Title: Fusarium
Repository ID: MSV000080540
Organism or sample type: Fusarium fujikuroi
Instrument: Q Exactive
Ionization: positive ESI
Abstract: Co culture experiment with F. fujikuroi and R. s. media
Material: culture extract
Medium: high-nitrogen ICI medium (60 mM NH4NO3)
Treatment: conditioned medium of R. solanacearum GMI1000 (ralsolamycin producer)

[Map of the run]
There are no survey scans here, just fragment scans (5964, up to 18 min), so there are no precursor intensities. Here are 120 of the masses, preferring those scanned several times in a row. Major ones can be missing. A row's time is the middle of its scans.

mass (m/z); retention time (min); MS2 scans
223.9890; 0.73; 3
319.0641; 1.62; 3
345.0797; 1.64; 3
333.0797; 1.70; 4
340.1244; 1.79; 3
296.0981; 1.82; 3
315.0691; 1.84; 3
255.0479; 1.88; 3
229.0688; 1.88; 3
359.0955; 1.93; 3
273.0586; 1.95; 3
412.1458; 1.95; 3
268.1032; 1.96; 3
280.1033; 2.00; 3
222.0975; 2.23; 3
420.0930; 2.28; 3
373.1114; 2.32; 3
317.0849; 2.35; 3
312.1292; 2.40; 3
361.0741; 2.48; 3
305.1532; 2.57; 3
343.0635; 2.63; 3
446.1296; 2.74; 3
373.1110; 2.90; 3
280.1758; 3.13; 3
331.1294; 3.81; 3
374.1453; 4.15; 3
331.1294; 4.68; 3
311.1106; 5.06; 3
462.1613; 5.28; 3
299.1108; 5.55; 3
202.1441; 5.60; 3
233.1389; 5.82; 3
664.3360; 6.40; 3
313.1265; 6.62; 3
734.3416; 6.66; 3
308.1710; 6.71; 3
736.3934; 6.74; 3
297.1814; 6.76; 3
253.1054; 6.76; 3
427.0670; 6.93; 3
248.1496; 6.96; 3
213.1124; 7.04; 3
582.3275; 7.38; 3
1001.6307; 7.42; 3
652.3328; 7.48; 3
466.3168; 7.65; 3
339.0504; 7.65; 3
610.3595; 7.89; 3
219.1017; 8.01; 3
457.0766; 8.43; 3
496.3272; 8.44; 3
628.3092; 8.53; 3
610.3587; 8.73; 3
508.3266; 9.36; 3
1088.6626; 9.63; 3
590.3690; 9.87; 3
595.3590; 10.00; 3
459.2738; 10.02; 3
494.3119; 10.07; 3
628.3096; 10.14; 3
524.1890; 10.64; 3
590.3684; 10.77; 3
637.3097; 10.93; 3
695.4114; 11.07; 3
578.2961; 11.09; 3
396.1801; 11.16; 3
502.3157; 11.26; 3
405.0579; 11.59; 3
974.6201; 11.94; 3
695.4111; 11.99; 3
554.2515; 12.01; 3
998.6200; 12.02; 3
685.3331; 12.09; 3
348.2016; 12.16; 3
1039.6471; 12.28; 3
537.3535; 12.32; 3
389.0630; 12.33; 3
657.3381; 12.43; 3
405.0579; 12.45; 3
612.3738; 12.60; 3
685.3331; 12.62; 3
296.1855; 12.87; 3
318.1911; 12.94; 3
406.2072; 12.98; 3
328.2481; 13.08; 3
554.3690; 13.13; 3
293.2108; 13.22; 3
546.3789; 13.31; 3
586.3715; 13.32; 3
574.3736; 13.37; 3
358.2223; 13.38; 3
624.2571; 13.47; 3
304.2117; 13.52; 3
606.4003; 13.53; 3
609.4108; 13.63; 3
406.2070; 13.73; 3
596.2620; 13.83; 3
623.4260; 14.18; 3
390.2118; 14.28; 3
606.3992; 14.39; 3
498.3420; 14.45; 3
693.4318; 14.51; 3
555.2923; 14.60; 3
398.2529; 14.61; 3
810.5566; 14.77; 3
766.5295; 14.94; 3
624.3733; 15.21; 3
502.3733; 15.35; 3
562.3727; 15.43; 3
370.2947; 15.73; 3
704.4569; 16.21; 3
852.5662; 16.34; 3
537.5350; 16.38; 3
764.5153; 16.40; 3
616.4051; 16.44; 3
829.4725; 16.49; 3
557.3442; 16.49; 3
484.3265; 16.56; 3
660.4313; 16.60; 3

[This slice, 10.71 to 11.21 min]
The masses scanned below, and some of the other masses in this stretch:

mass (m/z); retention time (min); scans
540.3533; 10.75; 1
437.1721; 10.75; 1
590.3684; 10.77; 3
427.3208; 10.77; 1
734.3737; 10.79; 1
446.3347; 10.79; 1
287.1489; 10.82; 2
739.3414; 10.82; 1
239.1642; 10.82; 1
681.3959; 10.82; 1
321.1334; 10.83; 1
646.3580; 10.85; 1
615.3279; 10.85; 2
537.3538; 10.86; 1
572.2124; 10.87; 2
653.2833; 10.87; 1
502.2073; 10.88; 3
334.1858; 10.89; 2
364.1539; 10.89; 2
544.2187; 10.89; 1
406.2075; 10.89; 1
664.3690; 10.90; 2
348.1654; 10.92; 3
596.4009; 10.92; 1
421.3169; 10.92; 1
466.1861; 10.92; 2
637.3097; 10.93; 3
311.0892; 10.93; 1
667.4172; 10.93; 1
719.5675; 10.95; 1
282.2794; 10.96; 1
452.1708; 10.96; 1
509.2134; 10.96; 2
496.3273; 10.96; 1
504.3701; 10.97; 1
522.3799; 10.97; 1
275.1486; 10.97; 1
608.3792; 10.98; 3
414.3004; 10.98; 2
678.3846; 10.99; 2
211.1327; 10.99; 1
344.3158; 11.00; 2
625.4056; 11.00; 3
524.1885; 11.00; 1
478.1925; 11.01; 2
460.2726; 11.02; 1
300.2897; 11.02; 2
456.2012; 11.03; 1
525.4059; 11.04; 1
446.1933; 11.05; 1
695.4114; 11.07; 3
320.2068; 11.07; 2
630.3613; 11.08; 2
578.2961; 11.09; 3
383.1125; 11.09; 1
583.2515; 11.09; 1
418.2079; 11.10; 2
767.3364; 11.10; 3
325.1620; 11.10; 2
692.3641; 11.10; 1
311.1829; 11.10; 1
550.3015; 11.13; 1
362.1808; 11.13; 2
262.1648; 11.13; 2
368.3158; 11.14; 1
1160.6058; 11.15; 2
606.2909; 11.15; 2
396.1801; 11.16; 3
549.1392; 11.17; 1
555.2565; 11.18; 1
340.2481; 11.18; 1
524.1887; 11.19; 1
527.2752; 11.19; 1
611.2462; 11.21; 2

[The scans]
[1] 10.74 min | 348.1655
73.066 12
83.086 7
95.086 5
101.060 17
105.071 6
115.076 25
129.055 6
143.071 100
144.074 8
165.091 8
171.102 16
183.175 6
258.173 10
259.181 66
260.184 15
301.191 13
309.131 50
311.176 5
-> Ion C15H26NO8+, likely [M+NH4]+ of C15H22O8; structure open. Estimated probability 0.75.
Fragment ions:
- 183.175 C12H23O+
- 171.102 C9H15O3+
- 165.091 C10H13O2+
- 129.055 C6H9O3+
- 115.076 C6H11O2+
- 105.071 C8H9+
- 101.060 C5H9O2+
- 95.086 C7H11+
- 83.086 C6H11+
- 73.066 C4H9O+

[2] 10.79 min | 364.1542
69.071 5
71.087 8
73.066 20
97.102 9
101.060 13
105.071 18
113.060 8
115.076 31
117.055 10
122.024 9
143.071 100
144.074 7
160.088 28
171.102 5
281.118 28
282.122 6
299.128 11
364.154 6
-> Composition C22H22NO4+; not identified further. A better scan would help confirm this. Estimated probability 0.96.
Fragment ions:
- 364.154 precursor
- 299.128 C18H19O4+ (C4H3N lost)
- 281.118 C18H17O3+ (C4H5NO lost)
- 171.102 C9H15O3+
- 160.088 C11H12O+•
- 122.024 C6H4NO2+
- 117.055 C5H9O3+
- 115.076 C6H11O2+
- 113.060 C6H9O2+
- 105.071 C8H9+
- 101.060 C5H9O2+
- 97.102 C7H13+
- 73.066 C4H9O+
- 71.087 C5H11+
- 69.071 C5H9+

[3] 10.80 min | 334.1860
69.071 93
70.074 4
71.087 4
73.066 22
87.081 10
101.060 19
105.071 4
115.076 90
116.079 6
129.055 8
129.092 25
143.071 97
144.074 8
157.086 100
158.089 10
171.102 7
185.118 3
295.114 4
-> Ion C15H28NO7+, likely [M+NH4]+ of C15H24O7; structure open. Estimated probability 0.87.
Fragment ions:
- 171.102 C9H15O3+
- 157.086 C8H13O3+
- 129.092 C7H13O2+
- 129.055 C6H9O3+
- 115.076 C6H11O2+
- 105.071 C8H9+
- 101.060 C5H9O2+
- 87.081 C5H11O+
- 73.066 C4H9O+
- 69.071 C5H9+

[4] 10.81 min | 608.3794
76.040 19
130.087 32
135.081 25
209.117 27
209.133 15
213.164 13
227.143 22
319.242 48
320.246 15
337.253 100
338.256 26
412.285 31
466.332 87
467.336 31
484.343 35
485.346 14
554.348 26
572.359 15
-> Ion C33H54NO9+, likely [M+H]+ of C33H53NO9; structure open. Estimated probability 0.81.
Fragment ions:
- 572.359 C33H50NO7+ (2 H2O lost)
- 554.348 C33H48NO6+ (3 H2O lost)
- 484.343 C30H46NO4+
- 466.332 C30H44NO3+
- 412.285 C26H38NO3+
- 337.253 C24H33O+
- 319.242 C24H31+
- 227.143 C16H19O+
- 213.164 C16H21+
- 209.133 C16H17+
- 209.117 C12H17O3+
- 135.081 C9H11O+
- 130.087 C6H12NO2+
- 76.040 C2H6NO2+

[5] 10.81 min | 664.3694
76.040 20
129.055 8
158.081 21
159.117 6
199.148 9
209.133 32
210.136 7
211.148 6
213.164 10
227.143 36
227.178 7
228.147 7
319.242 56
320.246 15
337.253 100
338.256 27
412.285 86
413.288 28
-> By mass alone: 159.117 C12H15+, 158.081 C7H12NO3+, 129.055 C6H9O3+. No confident formula. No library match.

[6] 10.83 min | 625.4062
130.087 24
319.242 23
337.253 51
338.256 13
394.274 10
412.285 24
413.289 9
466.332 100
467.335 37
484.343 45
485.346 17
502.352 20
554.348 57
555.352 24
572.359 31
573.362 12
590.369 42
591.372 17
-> Ion C33H57N2O9+, likely [M+NH4]+ of C33H53NO9; structure open. Estimated probability 0.74.
Fragment ions:
- 590.369 C33H52NO8+ (H2O + NH3 lost)
- 572.359 C33H50NO7+ (2 H2O + NH3 lost)
- 554.348 C33H48NO6+
- 484.343 C30H46NO4+
- 466.332 C30H44NO3+
- 412.285 C23H40O6+•
- 337.253 C24H33O+
- 319.242 C24H31+
- 130.087 C6H12NO2+

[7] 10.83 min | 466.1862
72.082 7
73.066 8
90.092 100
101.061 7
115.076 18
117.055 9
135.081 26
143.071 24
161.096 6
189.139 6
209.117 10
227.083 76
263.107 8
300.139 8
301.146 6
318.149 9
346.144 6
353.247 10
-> Ion formula probably C26H28NO7+. Estimated probability 0.61.
Fragment ions:
- 346.144 C22H20NO3+
- 318.149 C21H20NO2+
- 300.139 C21H18NO+
- 263.107 C18H15O2+
- 209.117 C12H17O3+
- 161.096 C11H13O+
- 135.081 C9H11O+
- 117.055 C5H9O3+
- 115.076 C6H11O2+
- 101.061 C5H9O2+
- 90.092 C4H12NO+
- 73.066 C4H9O+
- 72.082 C4H10N+

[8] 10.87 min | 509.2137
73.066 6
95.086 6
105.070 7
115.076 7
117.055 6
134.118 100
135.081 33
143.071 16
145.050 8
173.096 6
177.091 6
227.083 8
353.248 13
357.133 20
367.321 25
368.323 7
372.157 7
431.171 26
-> By mass alone: 135.081 C9H11O+, 134.118 C6H16NO2+, 117.055 C5H9O3+, 115.076 C6H11O2+, 105.070 C8H9+, 95.086 C7H11+. No confident formula. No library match.

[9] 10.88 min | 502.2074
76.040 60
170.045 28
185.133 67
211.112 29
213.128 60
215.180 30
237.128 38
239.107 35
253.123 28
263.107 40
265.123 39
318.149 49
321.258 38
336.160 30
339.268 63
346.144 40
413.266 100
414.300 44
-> Ion C26H32NO9+, likely [M+H]+ of C26H31NO9; structure open. Estimated probability 0.80.
Fragment ions:
- 336.160 C21H22NO3+
- 318.149 C21H20NO2+
- 265.123 C18H17O2+
- 263.107 C18H15O2+
- 253.123 C17H17O2+
- 239.107 C16H15O2+
- 237.128 C17H17O+
- 215.180 C16H23+
- 213.128 C15H17O+
- 211.112 C15H15O+
- 185.133 C14H17+
- 170.045 C7H8NO4+
- 76.040 C2H6NO2+

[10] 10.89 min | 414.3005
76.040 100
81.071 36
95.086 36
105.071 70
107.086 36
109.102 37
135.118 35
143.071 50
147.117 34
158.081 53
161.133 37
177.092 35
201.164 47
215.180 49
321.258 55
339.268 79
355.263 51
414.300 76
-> Likely Glycoursodeoxycholic acid, CC(CCC(=O)NCC(=O)O)C1CCC2C3C(O)CC4CC(O)CCC4(C)C3CCC12C or a close isomer (C26H43NO5, [M+H-2H2O]+). Estimated probability 0.86. Likely class: Steroids and steroid derivatives.
Possible structures (probability):
- Glycoursodeoxycholic acid, CC(CCC(=O)NCC(=O)O)C1CCC2C3C(O)CC4CC(O)CCC4(C)C3CCC12C as [M+H-2H2O]+ (16%)
- glycodeoxycholic acid, CC(CCC(=O)NCC(=O)O)C1CCC2C3CCC4CC(O)CCC4(C)C3CC(O)C12C as [M+H-2H2O]+ (10%)
- CC(CCC(=O)NCC(=O)O)C1CCC2C3CC=C4CC(O)CCC4(C)C3CCC12C as [M+H-H2O]+ (7%)
- Glycohyodeoxycholic acid, CC(CCC(=O)NCC(=O)O)C1CCC2C3CC(O)C4CC(O)CCC4(C)C3CCC12C as [M+H-2H2O]+ (4%)
- CC(CCC(=O)OC(=O)CN)C1CCC2C3C(O)CC4CC(O)CCC4(C)C3CCC12C as [M+H-2H2O]+ (3%)
- not listed (60%)
Fragment ions:
- 414.300 precursor
- 355.263 C24H35O2+ (C2H5NO lost)
- 339.268 C24H35O+ (C2H5NO2 lost)
- 321.258 C24H33+ (C2H7NO3 lost)
- 215.180 C16H23+
- 201.164 C15H21+
- 177.092 C11H13O2+
- 161.133 C12H17+
- 158.081 C7H12NO3+
- 147.117 C11H15+
- 135.118 C10H15+
- 109.102 C8H13+
- 107.086 C8H11+
- 105.071 C8H9+
- 95.086 C7H11+
- 81.071 C6H9+
- 76.040 C2H6NO2+

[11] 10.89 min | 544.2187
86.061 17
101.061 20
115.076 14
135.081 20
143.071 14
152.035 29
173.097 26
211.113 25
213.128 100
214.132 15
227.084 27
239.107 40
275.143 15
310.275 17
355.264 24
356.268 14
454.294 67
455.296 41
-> Ion C28H34NO10+, likely [M+H]+ of C28H33NO10; structure open. A better scan would help confirm this. Estimated probability 0.90.
Fragment ions:
- 239.107 C16H15O2+
- 213.128 C15H17O+
- 211.113 C15H15O+
- 173.097 C12H13O+
- 152.035 C7H6NO3+
- 135.081 C9H11O+
- 115.076 C6H11O2+
- 101.061 C5H9O2+
- 86.061 C4H8NO+

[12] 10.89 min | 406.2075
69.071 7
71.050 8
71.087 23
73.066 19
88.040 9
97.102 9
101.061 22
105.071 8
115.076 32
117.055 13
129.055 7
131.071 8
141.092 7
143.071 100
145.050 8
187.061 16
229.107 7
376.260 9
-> By mass alone: 141.092 C8H13O2+, 131.071 C6H11O3+, 129.055 C6H9O3+, 117.055 C5H9O3+, 115.076 C6H11O2+, 105.071 C8H9+, 101.061 C5H9O2+, 88.040 C3H6NO2+, 71.050 C4H7O+. Tentative formulas, best first: C18H32NO9+, score 0.50. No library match.

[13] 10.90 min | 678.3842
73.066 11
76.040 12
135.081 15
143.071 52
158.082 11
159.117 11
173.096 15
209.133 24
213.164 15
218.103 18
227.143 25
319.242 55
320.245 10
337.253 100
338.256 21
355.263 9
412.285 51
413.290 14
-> Ion formula probably C36H56NO11+. Estimated probability 0.82.
Fragment ions:
- 412.285 C26H38NO3+
- 355.263 C24H35O2+
- 337.253 C24H33O+
- 319.242 C24H31+
- 227.143 C16H19O+
- 218.103 C9H16NO5+
- 213.164 C16H21+
- 209.133 C16H17+
- 159.117 C12H15+
- 158.082 C7H12NO3+
- 135.081 C9H11O+
- 76.040 C2H6NO2+
- 73.066 C4H9O+

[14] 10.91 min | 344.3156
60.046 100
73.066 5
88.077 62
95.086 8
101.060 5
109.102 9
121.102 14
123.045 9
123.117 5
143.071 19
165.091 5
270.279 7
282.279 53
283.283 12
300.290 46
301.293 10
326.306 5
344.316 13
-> Composition C20H42NO3+; not identified further. Estimated probability 0.98.
Possible structures for C20H41NO3 [M+H]+ (probability):
- 4-(hydroxymethyl)-2-methyl-6-tetradecyl-1,3-oxazinan-5-ol, CCCCCCCCCCCCCCC1OC(C)NC(CO)C1O (39%)
- not listed (61%)
Fragment ions:
- 344.316 precursor
- 326.306 C20H40NO2+ (H2O lost)
- 300.290 C18H38NO2+ (C2H4O lost)
- 282.279 C18H36NO+ (C2H6O2 lost)
- 270.279 C17H36NO+ (C3H6O2 lost)
- 123.117 C9H15+
- 121.102 C9H13+
- 109.102 C8H13+
- 101.060 C5H9O2+
- 95.086 C7H11+
- 88.077 C4H10NO+
- 73.066 C4H9O+
- 60.046 C2H6NO+

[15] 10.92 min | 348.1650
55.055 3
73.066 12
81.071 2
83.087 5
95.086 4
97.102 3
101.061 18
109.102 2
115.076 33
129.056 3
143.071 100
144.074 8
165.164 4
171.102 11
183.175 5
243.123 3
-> Ion C15H26NO8+, likely [M+NH4]+ of C15H22O8; structure open. Estimated probability 0.79.
Fragment ions:
- 183.175 C12H23O+
- 171.102 C9H15O3+
- 165.164 C12H21+
- 115.076 C6H11O2+
- 101.061 C5H9O2+
- 95.086 C7H11+
- 83.087 C6H11+
- 73.066 C4H9O+

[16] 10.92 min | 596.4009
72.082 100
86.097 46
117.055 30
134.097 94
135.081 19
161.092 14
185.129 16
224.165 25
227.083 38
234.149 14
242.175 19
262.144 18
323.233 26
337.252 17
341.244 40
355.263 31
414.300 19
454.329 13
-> Ion C30H54N5O7+, likely [M+H]+ of C30H53N5O7; structure open. Estimated probability 0.87.
Possible structures for C30H53N5O7 [M+H]+ (probability):
- CCCCCCCCC1CC(=O)NCC(=O)NC(C(C)C)C(=O)NC(CC(C)C)C(=O)NC(C)C(=O)NC(C)C(=O)O1 (in silico) (7%)
- emericellamide D, CCCCCCC(C)C1CC(=O)NCC(=O)NC(C(C)C)C(=O)NC(CC(C)C)C(=O)NC(C)C(=O)NC(C)C(=O)O1 (4%)
- emericellamide C, CCCCCCCC1OC(=O)C(C)NC(=O)C(C)NC(=O)C(CC(C)C)NC(=O)C(C(C)C)NC(=O)CNC(=O)C1C (3%)
- not listed (86%)
Fragment ions:
- 454.329 C24H44N3O5+
- 341.244 C18H33N2O4+
- 242.175 C13H24NO3+
- 234.149 C14H20NO2+
- 224.165 C13H22NO2+
- 185.129 C9H17N2O2+
- 161.092 C6H13N2O3+
- 135.081 C9H11O+
- 134.097 C9H12N+
- 117.055 C5H9O3+
- 86.097 C5H12N+
- 72.082 C4H10N+

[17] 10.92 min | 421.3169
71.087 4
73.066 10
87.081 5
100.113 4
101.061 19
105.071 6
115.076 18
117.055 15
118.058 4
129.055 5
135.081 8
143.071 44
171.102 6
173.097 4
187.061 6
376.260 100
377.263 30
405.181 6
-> Losses from the precursor: C2H7N to 376.260. By mass alone: 135.081 C9H11O+, 117.055 C5H9O3+, 115.076 C6H11O2+, 105.071 C8H9+, 101.061 C5H9O2+. No confident formula. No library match.

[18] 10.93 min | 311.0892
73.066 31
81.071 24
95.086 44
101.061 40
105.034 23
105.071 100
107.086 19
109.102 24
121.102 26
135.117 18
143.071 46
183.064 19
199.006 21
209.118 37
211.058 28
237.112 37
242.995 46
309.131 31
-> By mass alone: 121.102 C9H13+, 109.102 C8H13+, 107.086 C8H11+, 105.071 C8H9+, 101.061 C5H9O2+, 95.086 C7H11+, 81.071 C6H9+. No confident formula. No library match.

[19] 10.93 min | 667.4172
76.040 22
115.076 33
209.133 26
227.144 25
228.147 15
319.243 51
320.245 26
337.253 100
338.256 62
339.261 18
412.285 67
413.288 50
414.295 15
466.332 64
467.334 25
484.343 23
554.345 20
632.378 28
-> Ion C35H59N2O10+, likely [M+NH4]+ of C35H55NO10; structure open. Estimated probability 0.93. Likely class: Steroids and steroid derivatives.
Fragment ions:
- 554.345 C30H50O9+•
- 484.343 C30H46NO4+
- 466.332 C27H46O6+•
- 413.288 C18H41N2O8+
- 412.285 C26H38NO3+
- 338.256 C16H36NO6+
- 337.253 C24H33O+
- 320.245 C16H34NO5+
- 319.243 C24H31+
- 227.144 C16H19O+
- 209.133 C16H17+
- 115.076 C6H11O2+
- 76.040 C2H6NO2+

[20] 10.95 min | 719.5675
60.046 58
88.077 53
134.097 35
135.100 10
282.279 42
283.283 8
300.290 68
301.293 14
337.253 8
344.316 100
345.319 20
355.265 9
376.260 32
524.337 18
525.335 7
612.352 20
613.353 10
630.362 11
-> By mass alone: 134.097 C9H12N+, 88.077 C4H10NO+. No confident formula. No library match.

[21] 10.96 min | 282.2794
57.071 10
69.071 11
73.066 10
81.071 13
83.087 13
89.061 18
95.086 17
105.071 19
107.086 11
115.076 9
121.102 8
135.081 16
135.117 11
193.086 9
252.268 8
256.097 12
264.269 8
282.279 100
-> Composition C18H36NO+; not identified further. May be an in-source fragment. Estimated probability 0.91.
Fragment ions:
- 282.279 precursor
- 264.269 C18H34N+ (H2O lost)
- 252.268 C17H34N+ (CH2O lost)
- 135.117 C10H15+
- 121.102 C9H13+
- 107.086 C8H11+
- 105.071 C8H9+
- 95.086 C7H11+
- 83.087 C6H11+
- 81.071 C6H9+
- 73.066 C4H9O+
- 69.071 C5H9+
- 57.071 C4H9+

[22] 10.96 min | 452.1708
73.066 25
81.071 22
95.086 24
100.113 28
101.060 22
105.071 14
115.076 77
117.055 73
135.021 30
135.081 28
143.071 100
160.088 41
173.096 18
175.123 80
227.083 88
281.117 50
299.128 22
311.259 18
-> By mass alone: 135.081 C9H11O+, 117.055 C5H9O3+, 115.076 C6H11O2+, 105.071 C8H9+, 101.060 C5H9O2+, 100.113 C6H14N+, 95.086 C7H11+, 81.071 C6H9+. No confident formula. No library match.

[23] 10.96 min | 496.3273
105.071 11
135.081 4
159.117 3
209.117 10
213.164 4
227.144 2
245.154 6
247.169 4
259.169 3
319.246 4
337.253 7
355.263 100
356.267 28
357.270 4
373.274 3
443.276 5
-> [M+NH4]+ of C27H42O7; a weak lead is CC(=O)C(=O)OC1CCC2(C)C(C1)CC(O)C1C2CC(O)C2(C)C(C(C)CCC(=O)O)CCC12 or something close to it. Estimated probability 0.51.
Possible structures for C27H42O7 [M+NH4]+ (probability):
- CC(=O)C(=O)OC1CCC2(C)C(C1)CC(O)C1C2CC(O)C2(C)C(C(C)CCC(=O)O)CCC12 (37%)
- COC(=O)CCC(C)C1CCC2C3C(OC=O)CC4CC(O)CCC4(C)C3CC(OC=O)C12C (3%)
- not listed (60%)
Fragment ions:
- 355.263 C24H35O2+
- 337.253 C24H33O+
- 245.154 C16H21O2+
- 209.117 C12H17O3+
- 105.071 C8H9+

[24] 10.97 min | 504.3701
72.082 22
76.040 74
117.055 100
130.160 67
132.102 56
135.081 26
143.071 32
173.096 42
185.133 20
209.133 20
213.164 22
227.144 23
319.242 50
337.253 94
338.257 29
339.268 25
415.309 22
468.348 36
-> Ion formula probably C30H50NO5+. A better scan would help confirm this. Estimated probability 0.74.
Fragment ions:
- 468.348 C30H46NO3+ (2 H2O lost)
- 415.309 C26H41NO3+•
- 227.144 C16H19O+
- 213.164 C16H21+
- 209.133 C16H17+
- 185.133 C14H17+
- 173.096 C12H13O+
- 135.081 C9H11O+
- 132.102 C6H14NO2+
- 130.160 C8H20N+
- 117.055 C5H9O3+
- 76.040 C2H6NO2+
- 72.082 C4H10N+

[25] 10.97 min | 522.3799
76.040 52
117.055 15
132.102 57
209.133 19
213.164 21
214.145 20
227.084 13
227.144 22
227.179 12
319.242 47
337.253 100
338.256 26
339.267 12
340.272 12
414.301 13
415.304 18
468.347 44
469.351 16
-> Composition C30H52NO6+; not identified further. Estimated probability 1.00.
Fragment ions:
- 468.347 C30H46NO3+ (3 H2O lost)
- 227.144 C16H19O+
- 214.145 C11H20NO3+
- 213.164 C16H21+
- 209.133 C16H17+
- 132.102 C6H14NO2+
- 117.055 C5H9O3+
- 76.040 C2H6NO2+

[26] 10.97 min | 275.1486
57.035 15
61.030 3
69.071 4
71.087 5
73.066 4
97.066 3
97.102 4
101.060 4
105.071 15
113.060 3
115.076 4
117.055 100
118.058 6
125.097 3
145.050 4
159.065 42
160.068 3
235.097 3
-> Ion C13H23O6+, likely [M+H]+ of C13H22O6; structure open. Estimated probability 0.73.
Fragment ions:
- 159.065 C7H11O4+
- 117.055 C5H9O3+
- 105.071 C8H9+
- 101.060 C5H9O2+
- 73.066 C4H9O+
- 71.087 C5H11+
- 57.035 C3H5O+

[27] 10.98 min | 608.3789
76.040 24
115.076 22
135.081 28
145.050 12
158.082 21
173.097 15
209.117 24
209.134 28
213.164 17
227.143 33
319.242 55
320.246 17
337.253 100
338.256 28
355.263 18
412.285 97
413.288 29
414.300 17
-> Ion C33H54NO9+, likely [M+H]+ of C33H53NO9; structure open. Estimated probability 0.83.
Possible structures for C33H53NO9 [M+H]+ (probability):
- CC(CCC(=O)NCC(=O)O)C1CCC2C3C(O)CC4CC(OC(=O)CCCCCC(=O)O)CCC4(C)C3CC(O)C12C (in silico) (12%)
- CC(CCC(=O)NCC(=O)O)C1CCC2C3C(O)CC4CC(O)CCC4(C)C3CC(OC(=O)CCCCCC(=O)O)C12C (in silico) (3%)
- not listed (85%)
Fragment ions:
- 414.300 C26H40NO3+
- 412.285 C26H38NO3+
- 355.263 C24H35O2+
- 337.253 C24H33O+
- 319.242 C24H31+
- 227.143 C16H19O+
- 213.164 C16H21+
- 209.134 C16H17+
- 209.117 C12H17O3+
- 173.097 C12H13O+
- 158.082 C7H12NO3+
- 145.050 C6H9O4+
- 135.081 C9H11O+
- 115.076 C6H11O2+
- 76.040 C2H6NO2+

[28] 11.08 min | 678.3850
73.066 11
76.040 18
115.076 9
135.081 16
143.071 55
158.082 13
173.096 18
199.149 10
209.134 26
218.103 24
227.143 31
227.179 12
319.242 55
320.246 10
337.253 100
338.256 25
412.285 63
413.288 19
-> Ion formula probably C36H56NO11+. Estimated probability 0.82.
Fragment ions:
- 412.285 C26H38NO3+
- 337.253 C24H33O+
- 319.242 C24H31+
- 227.143 C16H19O+
- 218.103 C9H16NO5+
- 209.134 C16H17+
- 199.149 C15H19+
- 173.096 C12H13O+
- 158.082 C7H12NO3+
- 135.081 C9H11O+
- 115.076 C6H11O2+
- 76.040 C2H6NO2+
- 73.066 C4H9O+

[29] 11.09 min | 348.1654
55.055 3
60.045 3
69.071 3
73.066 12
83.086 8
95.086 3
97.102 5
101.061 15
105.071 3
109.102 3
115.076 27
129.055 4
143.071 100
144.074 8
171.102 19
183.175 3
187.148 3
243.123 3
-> Ion C15H26NO8+, likely [M+NH4]+ of C15H22O8; structure open. Estimated probability 0.78.
Fragment ions:
- 171.102 C9H15O3+
- 115.076 C6H11O2+
- 101.061 C5H9O2+
- 97.102 C7H13+
- 83.086 C6H11+
- 73.066 C4H9O+

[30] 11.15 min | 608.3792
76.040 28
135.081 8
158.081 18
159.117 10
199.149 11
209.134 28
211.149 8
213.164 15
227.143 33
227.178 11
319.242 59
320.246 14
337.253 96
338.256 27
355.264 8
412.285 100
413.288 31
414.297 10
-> Ion C33H54NO9+, likely [M+H]+ of C33H53NO9; structure open. Estimated probability 0.82.
Possible structures for C33H53NO9 [M+H]+ (probability):
- CC(CCC(=O)NCC(=O)O)C1CCC2C3C(O)CC4CC(OC(=O)CCCCCC(=O)O)CCC4(C)C3CC(O)C12C (in silico) (12%)
- CC(CCC(=O)NCC(=O)O)C1CCC2C3C(O)CC4CC(O)CCC4(C)C3CC(OC(=O)CCCCCC(=O)O)C12C (in silico) (3%)
- not listed (85%)
Fragment ions:
- 412.285 C26H38NO3+
- 355.264 C24H35O2+
- 337.253 C24H33O+
- 319.242 C24H31+
- 227.143 C16H19O+
- 213.164 C16H21+
- 211.149 C16H19+
- 209.134 C16H17+
- 199.149 C15H19+
- 159.117 C12H15+
- 158.081 C7H12NO3+
- 135.081 C9H11O+
- 76.040 C2H6NO2+

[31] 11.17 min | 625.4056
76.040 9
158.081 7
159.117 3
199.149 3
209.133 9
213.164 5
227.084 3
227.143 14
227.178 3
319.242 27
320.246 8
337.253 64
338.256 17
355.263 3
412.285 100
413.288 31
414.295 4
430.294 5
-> Ion C33H57N2O9+, likely [M+NH4]+ of C33H53NO9; structure open. Estimated probability 0.82.
Possible structures for C33H53NO9 [M+NH4]+ (probability):
- CC(CCC(=O)NCC(=O)O)C1CCC2C3C(O)CC4CC(OC(=O)CCCCCC(=O)O)CCC4(C)C3CC(O)C12C (in silico) (21%)
- not listed (79%)
Fragment ions:
- 412.285 C23H40O6+•
- 337.253 C24H33O+
- 319.242 C24H31+
- 227.143 C16H19O+
- 213.164 C16H21+
- 209.133 C16H17+
- 158.081 C7H12NO3+
- 76.040 C2H6NO2+

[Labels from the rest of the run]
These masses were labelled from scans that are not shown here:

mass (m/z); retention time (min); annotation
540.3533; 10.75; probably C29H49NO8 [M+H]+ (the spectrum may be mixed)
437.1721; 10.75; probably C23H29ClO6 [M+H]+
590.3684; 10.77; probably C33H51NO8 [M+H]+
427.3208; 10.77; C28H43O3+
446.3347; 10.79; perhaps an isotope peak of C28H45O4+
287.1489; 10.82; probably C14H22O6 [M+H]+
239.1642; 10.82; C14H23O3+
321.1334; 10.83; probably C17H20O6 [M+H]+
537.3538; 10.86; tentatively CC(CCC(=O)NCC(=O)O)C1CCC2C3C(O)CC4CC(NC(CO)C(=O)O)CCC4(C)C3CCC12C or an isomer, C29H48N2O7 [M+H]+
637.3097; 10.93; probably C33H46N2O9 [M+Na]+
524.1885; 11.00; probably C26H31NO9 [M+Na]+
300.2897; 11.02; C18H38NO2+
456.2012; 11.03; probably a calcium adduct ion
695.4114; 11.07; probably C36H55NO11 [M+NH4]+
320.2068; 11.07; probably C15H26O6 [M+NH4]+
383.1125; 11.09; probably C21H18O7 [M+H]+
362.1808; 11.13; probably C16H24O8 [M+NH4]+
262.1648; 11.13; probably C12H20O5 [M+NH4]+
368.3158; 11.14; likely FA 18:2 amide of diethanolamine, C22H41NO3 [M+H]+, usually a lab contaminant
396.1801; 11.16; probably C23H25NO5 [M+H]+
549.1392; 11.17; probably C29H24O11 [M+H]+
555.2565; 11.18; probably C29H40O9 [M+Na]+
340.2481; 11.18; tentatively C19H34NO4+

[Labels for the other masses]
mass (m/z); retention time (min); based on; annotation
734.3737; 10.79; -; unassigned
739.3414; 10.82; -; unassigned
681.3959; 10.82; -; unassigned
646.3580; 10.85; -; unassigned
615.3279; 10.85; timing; probably [M+H]+ of the molecule that gives 637.3097 (C33H46N2O9)
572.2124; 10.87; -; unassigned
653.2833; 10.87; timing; probably [M+K]+ of the molecule that gives 637.3097 (C33H46N2O9)
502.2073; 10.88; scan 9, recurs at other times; probably C26H31NO9 [M+H]+ (perhaps background, or a peak's tail)
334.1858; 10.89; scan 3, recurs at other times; probably C15H24O7 [M+NH4]+ (perhaps background, or a peak's tail)
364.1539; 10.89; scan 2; probably C22H22NO4+
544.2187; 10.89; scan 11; probably C28H33NO10 [M+H]+
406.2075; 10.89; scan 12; unassigned
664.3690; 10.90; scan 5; unassigned
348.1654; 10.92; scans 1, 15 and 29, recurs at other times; probably C15H22O8 [M+NH4]+ (perhaps background, or a peak's tail)
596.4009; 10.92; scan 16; probably C30H53N5O7 [M+H]+
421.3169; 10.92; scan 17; unassigned
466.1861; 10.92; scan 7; tentatively C26H28NO7+
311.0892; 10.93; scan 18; unassigned
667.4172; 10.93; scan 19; probably C35H55NO10 [M+NH4]+
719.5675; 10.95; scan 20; unassigned
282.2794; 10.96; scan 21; C18H36NO+
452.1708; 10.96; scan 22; unassigned
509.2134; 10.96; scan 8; unassigned
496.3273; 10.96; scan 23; tentatively CC(=O)C(=O)OC1CCC2(C)C(C1)CC(O)C1C2CC(O)C2(C)C(C(C)CCC(=O)O)CCC12 or an isomer, C27H42O7 [M+NH4]+
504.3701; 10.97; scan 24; tentatively C30H50NO5+
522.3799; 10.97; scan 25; C30H52NO6+
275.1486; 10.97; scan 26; probably C13H22O6 [M+H]+
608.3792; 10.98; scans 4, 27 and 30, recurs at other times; probably C33H53NO9 [M+H]+ (perhaps background, or a peak's tail)
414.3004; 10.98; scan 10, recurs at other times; likely Glycoursodeoxycholic acid or an isomer, C26H43NO5 [M+H-2H2O]+ (perhaps background, or a peak's tail)
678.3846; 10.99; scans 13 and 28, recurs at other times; tentatively C36H56NO11+ (perhaps background, or a peak's tail)
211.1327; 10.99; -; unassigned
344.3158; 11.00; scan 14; C20H42NO3+
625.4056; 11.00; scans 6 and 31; probably C33H53NO9 [M+NH4]+
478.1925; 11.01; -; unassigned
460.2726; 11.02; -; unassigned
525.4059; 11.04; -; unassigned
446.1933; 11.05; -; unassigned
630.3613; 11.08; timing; probably [M+Na]+ of the molecule that gives 625.4056 (C33H53NO9)
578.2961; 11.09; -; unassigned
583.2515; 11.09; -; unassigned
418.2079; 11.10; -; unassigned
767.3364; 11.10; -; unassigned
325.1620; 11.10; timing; probably [M+Na]+ of the molecule that gives 320.2068 (C15H26O6)
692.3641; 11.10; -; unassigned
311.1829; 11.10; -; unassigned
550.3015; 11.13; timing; probably [M+NH4]+ of the molecule that gives 555.2565 (C29H40O9)
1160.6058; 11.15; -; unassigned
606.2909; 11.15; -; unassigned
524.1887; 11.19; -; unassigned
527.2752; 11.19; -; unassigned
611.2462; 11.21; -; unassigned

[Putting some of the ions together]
- At 10.93 min, 3 masses probably come from one molecule, C33H46N2O9: 637.3097 [M+Na]+, 615.3279 [M+H]+ and 653.2833 [M+K]+.
- At 11.00 min, 2 masses probably come from one molecule, C33H53NO9: 625.4056 [M+NH4]+ and 630.3613 [M+Na]+.
- At 11.07 min, 2 masses probably come from one molecule, C15H26O6: 320.2068 [M+NH4]+ and 325.1620 [M+Na]+.
- At 11.18 min, 2 masses probably come from one molecule, C29H40O9: 555.2565 [M+Na]+ and 550.3015 [M+NH4]+.